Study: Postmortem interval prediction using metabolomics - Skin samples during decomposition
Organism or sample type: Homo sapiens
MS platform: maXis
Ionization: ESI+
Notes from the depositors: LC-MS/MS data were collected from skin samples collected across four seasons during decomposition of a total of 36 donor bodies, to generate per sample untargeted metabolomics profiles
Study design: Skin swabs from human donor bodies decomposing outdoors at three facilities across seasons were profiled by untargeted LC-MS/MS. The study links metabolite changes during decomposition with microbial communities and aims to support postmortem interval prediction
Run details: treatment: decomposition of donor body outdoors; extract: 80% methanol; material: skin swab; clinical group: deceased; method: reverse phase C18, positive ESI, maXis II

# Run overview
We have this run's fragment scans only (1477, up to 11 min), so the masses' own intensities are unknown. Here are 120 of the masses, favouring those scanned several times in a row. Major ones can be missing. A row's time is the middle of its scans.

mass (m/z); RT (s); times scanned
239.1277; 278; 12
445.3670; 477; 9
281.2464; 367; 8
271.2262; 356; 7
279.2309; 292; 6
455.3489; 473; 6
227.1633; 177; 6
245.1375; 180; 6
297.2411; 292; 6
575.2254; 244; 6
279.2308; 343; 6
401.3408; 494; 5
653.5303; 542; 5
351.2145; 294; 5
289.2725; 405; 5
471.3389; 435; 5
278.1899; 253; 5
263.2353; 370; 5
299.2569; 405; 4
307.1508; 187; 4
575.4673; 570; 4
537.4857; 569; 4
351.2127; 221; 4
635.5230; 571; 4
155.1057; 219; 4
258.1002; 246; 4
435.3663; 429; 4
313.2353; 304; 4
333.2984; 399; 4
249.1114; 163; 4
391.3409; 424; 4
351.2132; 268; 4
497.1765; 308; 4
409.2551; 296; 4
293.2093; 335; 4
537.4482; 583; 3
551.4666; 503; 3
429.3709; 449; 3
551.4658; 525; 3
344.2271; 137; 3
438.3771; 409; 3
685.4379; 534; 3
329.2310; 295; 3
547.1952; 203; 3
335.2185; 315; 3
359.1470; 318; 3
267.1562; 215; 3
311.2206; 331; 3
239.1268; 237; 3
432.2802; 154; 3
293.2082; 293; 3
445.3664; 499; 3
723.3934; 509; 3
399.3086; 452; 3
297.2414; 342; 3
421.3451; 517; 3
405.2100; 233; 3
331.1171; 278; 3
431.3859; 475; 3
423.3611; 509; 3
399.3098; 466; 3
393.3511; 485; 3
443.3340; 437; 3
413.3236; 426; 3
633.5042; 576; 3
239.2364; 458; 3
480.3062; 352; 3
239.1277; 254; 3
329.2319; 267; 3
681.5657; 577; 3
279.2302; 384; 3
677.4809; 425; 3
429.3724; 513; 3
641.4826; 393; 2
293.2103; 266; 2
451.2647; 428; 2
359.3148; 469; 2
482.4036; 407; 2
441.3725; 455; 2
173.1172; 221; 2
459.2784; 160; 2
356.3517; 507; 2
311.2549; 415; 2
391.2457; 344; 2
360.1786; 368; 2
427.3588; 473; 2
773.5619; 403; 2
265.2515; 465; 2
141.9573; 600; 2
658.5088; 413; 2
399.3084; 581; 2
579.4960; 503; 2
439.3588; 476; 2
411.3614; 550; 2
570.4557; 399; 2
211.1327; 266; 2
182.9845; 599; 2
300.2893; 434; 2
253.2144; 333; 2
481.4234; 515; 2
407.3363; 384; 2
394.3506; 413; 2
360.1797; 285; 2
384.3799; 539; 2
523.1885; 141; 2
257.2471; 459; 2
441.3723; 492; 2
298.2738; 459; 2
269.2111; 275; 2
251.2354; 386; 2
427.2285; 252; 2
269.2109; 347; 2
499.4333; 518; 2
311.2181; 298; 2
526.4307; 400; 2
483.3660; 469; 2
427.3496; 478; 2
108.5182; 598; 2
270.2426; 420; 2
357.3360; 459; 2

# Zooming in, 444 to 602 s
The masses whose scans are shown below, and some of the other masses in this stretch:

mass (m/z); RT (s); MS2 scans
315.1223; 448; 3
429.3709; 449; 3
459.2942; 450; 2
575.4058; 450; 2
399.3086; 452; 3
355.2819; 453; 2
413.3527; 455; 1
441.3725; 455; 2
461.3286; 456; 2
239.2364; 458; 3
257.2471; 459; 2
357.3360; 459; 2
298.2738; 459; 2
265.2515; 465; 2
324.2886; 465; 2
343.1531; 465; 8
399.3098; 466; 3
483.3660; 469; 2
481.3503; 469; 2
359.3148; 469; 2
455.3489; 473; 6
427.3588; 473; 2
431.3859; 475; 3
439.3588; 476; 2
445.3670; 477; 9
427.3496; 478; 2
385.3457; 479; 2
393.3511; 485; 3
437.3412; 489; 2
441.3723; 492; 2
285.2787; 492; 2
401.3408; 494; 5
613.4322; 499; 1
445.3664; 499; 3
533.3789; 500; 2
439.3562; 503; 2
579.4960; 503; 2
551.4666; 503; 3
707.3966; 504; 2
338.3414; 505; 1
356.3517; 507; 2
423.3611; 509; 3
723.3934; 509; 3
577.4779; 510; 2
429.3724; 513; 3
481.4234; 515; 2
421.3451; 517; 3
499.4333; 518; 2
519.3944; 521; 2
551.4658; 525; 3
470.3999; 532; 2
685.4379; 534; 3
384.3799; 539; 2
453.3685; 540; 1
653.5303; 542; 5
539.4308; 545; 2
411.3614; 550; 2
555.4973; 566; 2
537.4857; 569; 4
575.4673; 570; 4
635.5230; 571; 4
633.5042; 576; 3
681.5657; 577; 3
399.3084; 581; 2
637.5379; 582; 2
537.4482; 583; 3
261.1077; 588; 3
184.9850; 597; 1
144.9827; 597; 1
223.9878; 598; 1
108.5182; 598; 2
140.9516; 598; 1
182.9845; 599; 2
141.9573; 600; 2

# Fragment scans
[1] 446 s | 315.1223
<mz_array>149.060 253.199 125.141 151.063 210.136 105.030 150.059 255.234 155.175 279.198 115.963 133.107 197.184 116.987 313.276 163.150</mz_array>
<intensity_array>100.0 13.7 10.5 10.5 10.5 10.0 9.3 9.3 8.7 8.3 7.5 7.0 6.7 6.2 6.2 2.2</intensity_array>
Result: [M+H]+ of C18H18O5; best candidate, uncertain: Diethylene glycol dibenzoate, O=C(OCCOCCOC(=O)c1ccccc1)c1ccccc1.
Candidates for C18H18O5 [M+H]+, with the chance of each:
- Diethylene glycol dibenzoate, O=C(OCCOCCOC(=O)c1ccccc1)c1ccccc1 57%
- not listed 43%

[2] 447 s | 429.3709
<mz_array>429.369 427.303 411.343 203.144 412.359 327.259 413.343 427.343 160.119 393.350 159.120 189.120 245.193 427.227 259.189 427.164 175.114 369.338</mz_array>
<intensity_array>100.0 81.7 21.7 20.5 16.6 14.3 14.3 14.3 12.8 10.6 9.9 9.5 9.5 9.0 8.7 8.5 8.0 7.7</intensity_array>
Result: Precursor loses 2 H2O to 393.350. Ion formula probably C29H49O2+. A better scan would help confirm this. Much of the strong signal is not assigned to this ion.

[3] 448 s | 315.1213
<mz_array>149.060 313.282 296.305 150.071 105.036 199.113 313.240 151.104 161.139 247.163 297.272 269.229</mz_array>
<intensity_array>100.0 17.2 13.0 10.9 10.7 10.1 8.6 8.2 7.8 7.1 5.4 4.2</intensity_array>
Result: [M+H]+ of C18H18O5; best candidate, uncertain: Diethylene glycol dibenzoate, O=C(OCCOCCOC(=O)c1ccccc1)c1ccccc1.
Candidates for C18H18O5 [M+H]+, with the chance of each:
- Diethylene glycol dibenzoate, O=C(OCCOCCOC(=O)c1ccccc1)c1ccccc1 57%
- not listed 43%

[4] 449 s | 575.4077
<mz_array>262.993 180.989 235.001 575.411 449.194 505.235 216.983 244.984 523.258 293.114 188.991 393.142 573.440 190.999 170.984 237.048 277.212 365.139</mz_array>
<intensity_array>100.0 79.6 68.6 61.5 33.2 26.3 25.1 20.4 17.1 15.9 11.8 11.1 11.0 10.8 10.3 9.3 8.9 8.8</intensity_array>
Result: No annotation.

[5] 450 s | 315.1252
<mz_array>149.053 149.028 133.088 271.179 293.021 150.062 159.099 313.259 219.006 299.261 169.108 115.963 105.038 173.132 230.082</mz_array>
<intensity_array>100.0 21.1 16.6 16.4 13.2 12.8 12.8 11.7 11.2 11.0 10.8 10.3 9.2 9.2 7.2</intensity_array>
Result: Ion formula probably C18H19O5+. A better scan would help confirm this. Much of the strong signal is not assigned to this ion.

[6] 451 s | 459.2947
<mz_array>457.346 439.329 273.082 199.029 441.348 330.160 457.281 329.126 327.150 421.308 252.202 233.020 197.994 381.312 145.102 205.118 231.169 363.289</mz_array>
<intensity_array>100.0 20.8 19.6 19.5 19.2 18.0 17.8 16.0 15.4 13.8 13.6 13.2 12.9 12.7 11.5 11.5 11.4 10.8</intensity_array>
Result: Ion formula probably C24H43O8+. A better scan would help confirm this. Much of the strong signal is not assigned to this ion.

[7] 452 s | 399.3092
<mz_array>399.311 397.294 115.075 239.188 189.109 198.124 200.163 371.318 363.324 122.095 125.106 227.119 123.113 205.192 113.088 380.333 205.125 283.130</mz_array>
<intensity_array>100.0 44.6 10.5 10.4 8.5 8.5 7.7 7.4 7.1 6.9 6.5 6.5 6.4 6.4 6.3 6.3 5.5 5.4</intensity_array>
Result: Precursor loses CO to 371.318. Ion formula probably C23H43O5+. A better scan would help confirm this.

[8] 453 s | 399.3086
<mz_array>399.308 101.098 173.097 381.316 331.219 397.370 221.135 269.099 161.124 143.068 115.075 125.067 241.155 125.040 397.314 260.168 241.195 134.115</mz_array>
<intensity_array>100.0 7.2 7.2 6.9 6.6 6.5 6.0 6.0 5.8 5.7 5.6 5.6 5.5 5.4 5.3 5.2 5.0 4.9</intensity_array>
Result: Ion formula probably C23H43O5+. A better scan would help confirm this.

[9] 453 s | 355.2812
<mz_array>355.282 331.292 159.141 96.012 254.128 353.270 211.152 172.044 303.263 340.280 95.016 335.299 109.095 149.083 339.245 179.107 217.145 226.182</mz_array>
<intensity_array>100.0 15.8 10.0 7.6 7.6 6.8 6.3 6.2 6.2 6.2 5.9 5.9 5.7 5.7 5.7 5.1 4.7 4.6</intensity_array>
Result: Ion formula probably C21H39O4+. A better scan would help confirm this.

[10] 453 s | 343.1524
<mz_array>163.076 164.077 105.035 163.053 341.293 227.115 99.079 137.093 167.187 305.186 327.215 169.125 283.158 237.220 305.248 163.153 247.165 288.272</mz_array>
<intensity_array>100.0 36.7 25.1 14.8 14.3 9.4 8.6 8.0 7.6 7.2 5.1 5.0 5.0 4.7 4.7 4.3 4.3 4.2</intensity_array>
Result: [M+H]+ of C20H22O5; best candidate, uncertain: Di(propylene glycol) dibenzoate, CC(COCC(C)OC(=O)c1ccccc1)OC(=O)c1ccccc1. A better scan would help confirm this.
Candidates for C20H22O5 [M+H]+, with the chance of each:
- Di(propylene glycol) dibenzoate, CC(COCC(C)OC(=O)c1ccccc1)OC(=O)c1ccccc1 57%
- 2-(2-benzoyloxypropoxy)propyl benzoate, CC(COC(=O)c1ccccc1)OCC(C)OC(=O)c1ccccc1 7%
- 3-(3-benzoyloxypropoxy)propyl benzoate, O=C(OCCCOCCCOC(=O)c1ccccc1)c1ccccc1 6%
- not listed 30%

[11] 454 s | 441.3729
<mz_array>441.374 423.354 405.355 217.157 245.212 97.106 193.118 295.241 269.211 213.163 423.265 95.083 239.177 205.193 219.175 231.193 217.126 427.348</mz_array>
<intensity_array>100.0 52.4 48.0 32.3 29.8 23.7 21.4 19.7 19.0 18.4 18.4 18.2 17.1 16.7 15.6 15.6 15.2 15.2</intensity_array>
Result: Precursor loses 2 H2O to 405.355. Ion formula probably C30H49O2+. Much of the strong signal is not assigned to this ion.

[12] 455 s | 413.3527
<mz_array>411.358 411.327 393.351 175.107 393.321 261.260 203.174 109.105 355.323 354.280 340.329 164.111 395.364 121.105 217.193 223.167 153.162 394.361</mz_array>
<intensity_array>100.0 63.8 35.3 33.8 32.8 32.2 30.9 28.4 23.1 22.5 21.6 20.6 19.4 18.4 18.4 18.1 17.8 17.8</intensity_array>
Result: Precursor loses HF to 393.351, C3H9N to 354.280.

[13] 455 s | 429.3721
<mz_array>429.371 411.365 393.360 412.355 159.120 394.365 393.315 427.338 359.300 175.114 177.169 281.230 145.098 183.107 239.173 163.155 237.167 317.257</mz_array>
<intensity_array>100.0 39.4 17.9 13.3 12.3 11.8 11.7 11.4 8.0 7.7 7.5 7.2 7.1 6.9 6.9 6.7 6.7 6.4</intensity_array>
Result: Precursor loses H2O to 411.365. Ion formula probably C29H49O2+.

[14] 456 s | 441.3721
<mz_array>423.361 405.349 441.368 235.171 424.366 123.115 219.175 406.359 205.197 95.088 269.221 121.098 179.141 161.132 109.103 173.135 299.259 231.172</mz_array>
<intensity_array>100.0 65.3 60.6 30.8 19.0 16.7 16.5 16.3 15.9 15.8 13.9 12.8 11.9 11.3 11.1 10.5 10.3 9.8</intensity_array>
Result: Ion C30H49O2+, likely [M+H]+ of C30H48O2; structure open.

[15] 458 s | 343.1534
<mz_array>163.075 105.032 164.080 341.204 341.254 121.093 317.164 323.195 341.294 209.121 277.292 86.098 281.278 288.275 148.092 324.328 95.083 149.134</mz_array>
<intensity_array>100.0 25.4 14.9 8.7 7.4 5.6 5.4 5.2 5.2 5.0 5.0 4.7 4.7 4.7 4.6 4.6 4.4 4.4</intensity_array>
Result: [M+H]+ of C20H22O5; best candidate, uncertain: Di(propylene glycol) dibenzoate, CC(COCC(C)OC(=O)c1ccccc1)OC(=O)c1ccccc1.
Candidates for C20H22O5 [M+H]+, with the chance of each:
- Di(propylene glycol) dibenzoate, CC(COCC(C)OC(=O)c1ccccc1)OC(=O)c1ccccc1 63%
- 2-(2-benzoyloxypropoxy)propyl benzoate, CC(COC(=O)c1ccccc1)OCC(C)OC(=O)c1ccccc1 9%
- 3-(3-benzoyloxypropoxy)propyl benzoate, O=C(OCCCOCCCOC(=O)c1ccccc1)c1ccccc1 6%
- not listed 22%

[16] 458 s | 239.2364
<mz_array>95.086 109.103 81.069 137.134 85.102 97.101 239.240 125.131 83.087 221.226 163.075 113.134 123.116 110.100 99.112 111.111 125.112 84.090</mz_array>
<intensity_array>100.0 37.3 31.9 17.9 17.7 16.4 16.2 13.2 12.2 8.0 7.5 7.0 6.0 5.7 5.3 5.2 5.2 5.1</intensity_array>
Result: Composition C16H31O+; not identified further.

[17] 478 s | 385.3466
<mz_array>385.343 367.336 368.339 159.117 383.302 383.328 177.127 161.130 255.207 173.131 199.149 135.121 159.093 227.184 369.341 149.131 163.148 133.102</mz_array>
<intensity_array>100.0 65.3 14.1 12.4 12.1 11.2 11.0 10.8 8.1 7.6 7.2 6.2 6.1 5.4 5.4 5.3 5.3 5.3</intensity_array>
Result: Composition C27H45O+; not identified further.
Candidates, with the chance of each:
- Previtamin D3, CC1=C(C=CC2=CCCC3(C)C2CCC3C(C)CCCC(C)C)CC(O)CC1 as [M+H]+ 8%
- CC(C)CCCC(C)C1CCC2C3CC4OC45CC(O)CCC5(C)C3CCC12C as [M+H-H2O]+ 4%
- Vitamin D3, C=C1CCC(O)CC1=CC=C1CCCC2(C)C1CCC2C(C)CCCC(C)C as [M+H]+ 3%
- not listed 85%

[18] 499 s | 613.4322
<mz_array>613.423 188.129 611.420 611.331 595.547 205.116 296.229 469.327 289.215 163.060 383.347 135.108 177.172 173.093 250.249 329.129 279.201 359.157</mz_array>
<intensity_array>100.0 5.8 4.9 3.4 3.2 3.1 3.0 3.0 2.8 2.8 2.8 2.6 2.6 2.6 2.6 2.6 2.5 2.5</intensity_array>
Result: Ion formula probably C32H62NaO9+. Another ion of the same compound would help confirm this.

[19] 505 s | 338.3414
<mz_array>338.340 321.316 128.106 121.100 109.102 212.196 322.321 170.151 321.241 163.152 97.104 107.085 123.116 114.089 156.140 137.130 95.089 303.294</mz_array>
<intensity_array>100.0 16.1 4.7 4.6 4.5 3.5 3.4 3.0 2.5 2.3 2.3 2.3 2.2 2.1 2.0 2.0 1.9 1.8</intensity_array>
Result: Composition C22H44NO+; not identified further.

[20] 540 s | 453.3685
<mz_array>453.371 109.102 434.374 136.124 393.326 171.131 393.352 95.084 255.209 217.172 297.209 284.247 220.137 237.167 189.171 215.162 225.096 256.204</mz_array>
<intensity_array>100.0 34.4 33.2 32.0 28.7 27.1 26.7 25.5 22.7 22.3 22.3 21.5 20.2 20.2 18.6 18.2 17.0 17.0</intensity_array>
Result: Precursor loses C2H4O2 to 393.352. Ion formula probably C31H49O2+. A better scan would help confirm this. Much of the strong signal is not assigned to this ion.

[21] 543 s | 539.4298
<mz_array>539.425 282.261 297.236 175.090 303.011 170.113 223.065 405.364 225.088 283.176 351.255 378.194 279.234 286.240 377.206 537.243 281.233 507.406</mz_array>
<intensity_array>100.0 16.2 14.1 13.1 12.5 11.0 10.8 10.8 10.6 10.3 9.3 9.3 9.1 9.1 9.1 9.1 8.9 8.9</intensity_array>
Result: Precursor loses CH4O to 507.406.

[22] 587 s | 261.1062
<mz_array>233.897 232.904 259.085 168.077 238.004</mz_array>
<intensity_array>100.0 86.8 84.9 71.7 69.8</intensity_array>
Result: Ion formula probably C13H18NaO4+. Another ion of the same compound would help confirm this.

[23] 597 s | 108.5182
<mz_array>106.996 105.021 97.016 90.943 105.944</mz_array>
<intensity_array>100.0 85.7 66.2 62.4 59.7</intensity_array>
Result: Likely inorganic or metal-containing ion. A better scan would help confirm this.

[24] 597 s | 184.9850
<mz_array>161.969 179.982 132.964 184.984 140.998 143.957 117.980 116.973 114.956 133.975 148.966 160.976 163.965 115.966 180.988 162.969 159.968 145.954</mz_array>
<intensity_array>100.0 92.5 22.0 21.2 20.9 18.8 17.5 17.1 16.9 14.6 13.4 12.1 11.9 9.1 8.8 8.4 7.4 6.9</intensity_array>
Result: Likely inorganic or metal-containing ion. A better scan would help confirm this.

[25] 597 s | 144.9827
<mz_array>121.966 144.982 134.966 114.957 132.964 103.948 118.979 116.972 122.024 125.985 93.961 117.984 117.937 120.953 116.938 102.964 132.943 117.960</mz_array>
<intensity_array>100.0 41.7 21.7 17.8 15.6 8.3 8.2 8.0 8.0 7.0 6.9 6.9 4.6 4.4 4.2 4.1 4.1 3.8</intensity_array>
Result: Ion formula probably C5H2N2NaS+. Much of the strong signal is not assigned to this ion.

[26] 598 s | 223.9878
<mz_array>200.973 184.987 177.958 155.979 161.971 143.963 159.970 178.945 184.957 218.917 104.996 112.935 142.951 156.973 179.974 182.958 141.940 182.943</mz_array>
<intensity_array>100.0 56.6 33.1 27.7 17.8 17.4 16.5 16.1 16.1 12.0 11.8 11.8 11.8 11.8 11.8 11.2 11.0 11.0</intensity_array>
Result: Likely inorganic or metal-containing ion. A better scan would help confirm this.

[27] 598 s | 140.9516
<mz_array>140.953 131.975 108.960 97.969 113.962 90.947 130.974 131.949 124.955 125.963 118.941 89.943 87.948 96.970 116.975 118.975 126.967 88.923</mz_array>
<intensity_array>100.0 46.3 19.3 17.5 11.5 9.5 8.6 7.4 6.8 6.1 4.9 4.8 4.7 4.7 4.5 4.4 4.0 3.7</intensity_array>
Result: Likely inorganic or metal-containing ion. A better scan would help confirm this.

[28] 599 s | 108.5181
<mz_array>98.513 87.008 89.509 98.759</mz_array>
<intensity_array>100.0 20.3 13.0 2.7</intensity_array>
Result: Likely inorganic or metal-containing ion. A better scan would help confirm this.

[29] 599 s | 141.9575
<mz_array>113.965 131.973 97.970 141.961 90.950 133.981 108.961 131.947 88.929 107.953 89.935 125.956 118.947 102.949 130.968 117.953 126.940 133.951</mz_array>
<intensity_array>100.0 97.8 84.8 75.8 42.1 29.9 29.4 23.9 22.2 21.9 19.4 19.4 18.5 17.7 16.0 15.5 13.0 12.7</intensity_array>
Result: Likely inorganic or metal-containing ion.

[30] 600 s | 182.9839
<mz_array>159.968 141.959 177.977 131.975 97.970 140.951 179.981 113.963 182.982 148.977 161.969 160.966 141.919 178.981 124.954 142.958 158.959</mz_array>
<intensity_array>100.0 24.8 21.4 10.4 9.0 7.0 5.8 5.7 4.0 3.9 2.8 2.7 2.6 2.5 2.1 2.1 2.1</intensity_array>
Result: Likely inorganic or metal-containing ion.

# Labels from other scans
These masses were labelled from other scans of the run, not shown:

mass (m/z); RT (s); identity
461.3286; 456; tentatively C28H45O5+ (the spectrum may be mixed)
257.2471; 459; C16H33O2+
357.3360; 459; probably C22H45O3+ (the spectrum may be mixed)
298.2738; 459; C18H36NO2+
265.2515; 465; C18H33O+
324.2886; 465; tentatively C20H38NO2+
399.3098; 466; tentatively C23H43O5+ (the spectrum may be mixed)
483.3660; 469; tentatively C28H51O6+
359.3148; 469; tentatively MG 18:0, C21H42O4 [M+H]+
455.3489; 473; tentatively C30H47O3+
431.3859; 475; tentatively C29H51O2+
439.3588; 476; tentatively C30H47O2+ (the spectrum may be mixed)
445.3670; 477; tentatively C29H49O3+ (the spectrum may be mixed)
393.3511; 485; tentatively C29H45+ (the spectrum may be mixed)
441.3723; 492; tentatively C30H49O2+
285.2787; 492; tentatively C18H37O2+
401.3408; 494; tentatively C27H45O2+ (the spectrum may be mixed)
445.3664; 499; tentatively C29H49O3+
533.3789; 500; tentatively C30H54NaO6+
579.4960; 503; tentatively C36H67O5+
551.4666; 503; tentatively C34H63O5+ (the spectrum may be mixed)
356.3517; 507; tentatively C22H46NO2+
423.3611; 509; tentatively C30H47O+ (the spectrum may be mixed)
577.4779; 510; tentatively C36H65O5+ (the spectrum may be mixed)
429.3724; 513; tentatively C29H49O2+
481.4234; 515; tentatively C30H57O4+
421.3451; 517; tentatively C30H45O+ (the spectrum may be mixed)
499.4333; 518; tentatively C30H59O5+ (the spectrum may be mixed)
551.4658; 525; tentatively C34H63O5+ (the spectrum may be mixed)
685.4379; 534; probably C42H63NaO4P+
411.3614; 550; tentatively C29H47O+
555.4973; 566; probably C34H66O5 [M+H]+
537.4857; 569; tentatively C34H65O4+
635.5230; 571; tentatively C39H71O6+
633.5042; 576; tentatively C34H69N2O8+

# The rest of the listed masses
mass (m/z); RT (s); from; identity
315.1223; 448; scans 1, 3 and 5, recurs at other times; tentatively Diethylene glycol dibenzoate, C18H18O5 [M+H]+, usually a lab contaminant (perhaps background, or a peak's tail)
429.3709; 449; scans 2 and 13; tentatively C29H49O2+ (the spectrum may be mixed)
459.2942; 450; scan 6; tentatively C24H43O8+ (the spectrum may be mixed)
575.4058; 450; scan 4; not assigned
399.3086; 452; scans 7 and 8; tentatively C23H43O5+
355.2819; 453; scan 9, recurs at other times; tentatively C21H39O4+ (perhaps background, or a peak's tail)
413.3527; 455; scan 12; not assigned
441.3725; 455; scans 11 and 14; probably C30H48O2 [M+H]+
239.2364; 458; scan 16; C16H31O+
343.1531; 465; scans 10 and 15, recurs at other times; tentatively Di(propylene glycol) dibenzoate, C20H22O5 [M+H]+, usually a lab contaminant (perhaps background, or a peak's tail)
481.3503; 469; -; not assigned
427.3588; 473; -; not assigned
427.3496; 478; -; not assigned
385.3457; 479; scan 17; C27H45O+
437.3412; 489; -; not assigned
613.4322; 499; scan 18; tentatively C32H62NaO9+
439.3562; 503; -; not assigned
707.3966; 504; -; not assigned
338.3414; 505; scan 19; C22H44NO+
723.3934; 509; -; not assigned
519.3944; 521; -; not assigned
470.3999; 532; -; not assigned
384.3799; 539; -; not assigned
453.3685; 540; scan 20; tentatively C31H49O2+ (the spectrum may be mixed)
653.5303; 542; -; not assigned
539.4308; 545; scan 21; not assigned
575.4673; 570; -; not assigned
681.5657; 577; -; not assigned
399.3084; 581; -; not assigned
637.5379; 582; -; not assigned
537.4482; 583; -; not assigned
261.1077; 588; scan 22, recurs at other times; tentatively C13H18NaO4+ (perhaps background, or a peak's tail)
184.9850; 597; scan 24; probably an inorganic or metal-containing ion
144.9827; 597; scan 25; tentatively C5H2N2NaS+ (the spectrum may be mixed)
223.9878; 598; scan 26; probably an inorganic or metal-containing ion
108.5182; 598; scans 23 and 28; probably an inorganic or metal-containing ion
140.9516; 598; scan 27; probably an inorganic or metal-containing ion
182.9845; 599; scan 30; probably an inorganic or metal-containing ion
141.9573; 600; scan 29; probably an inorganic or metal-containing ion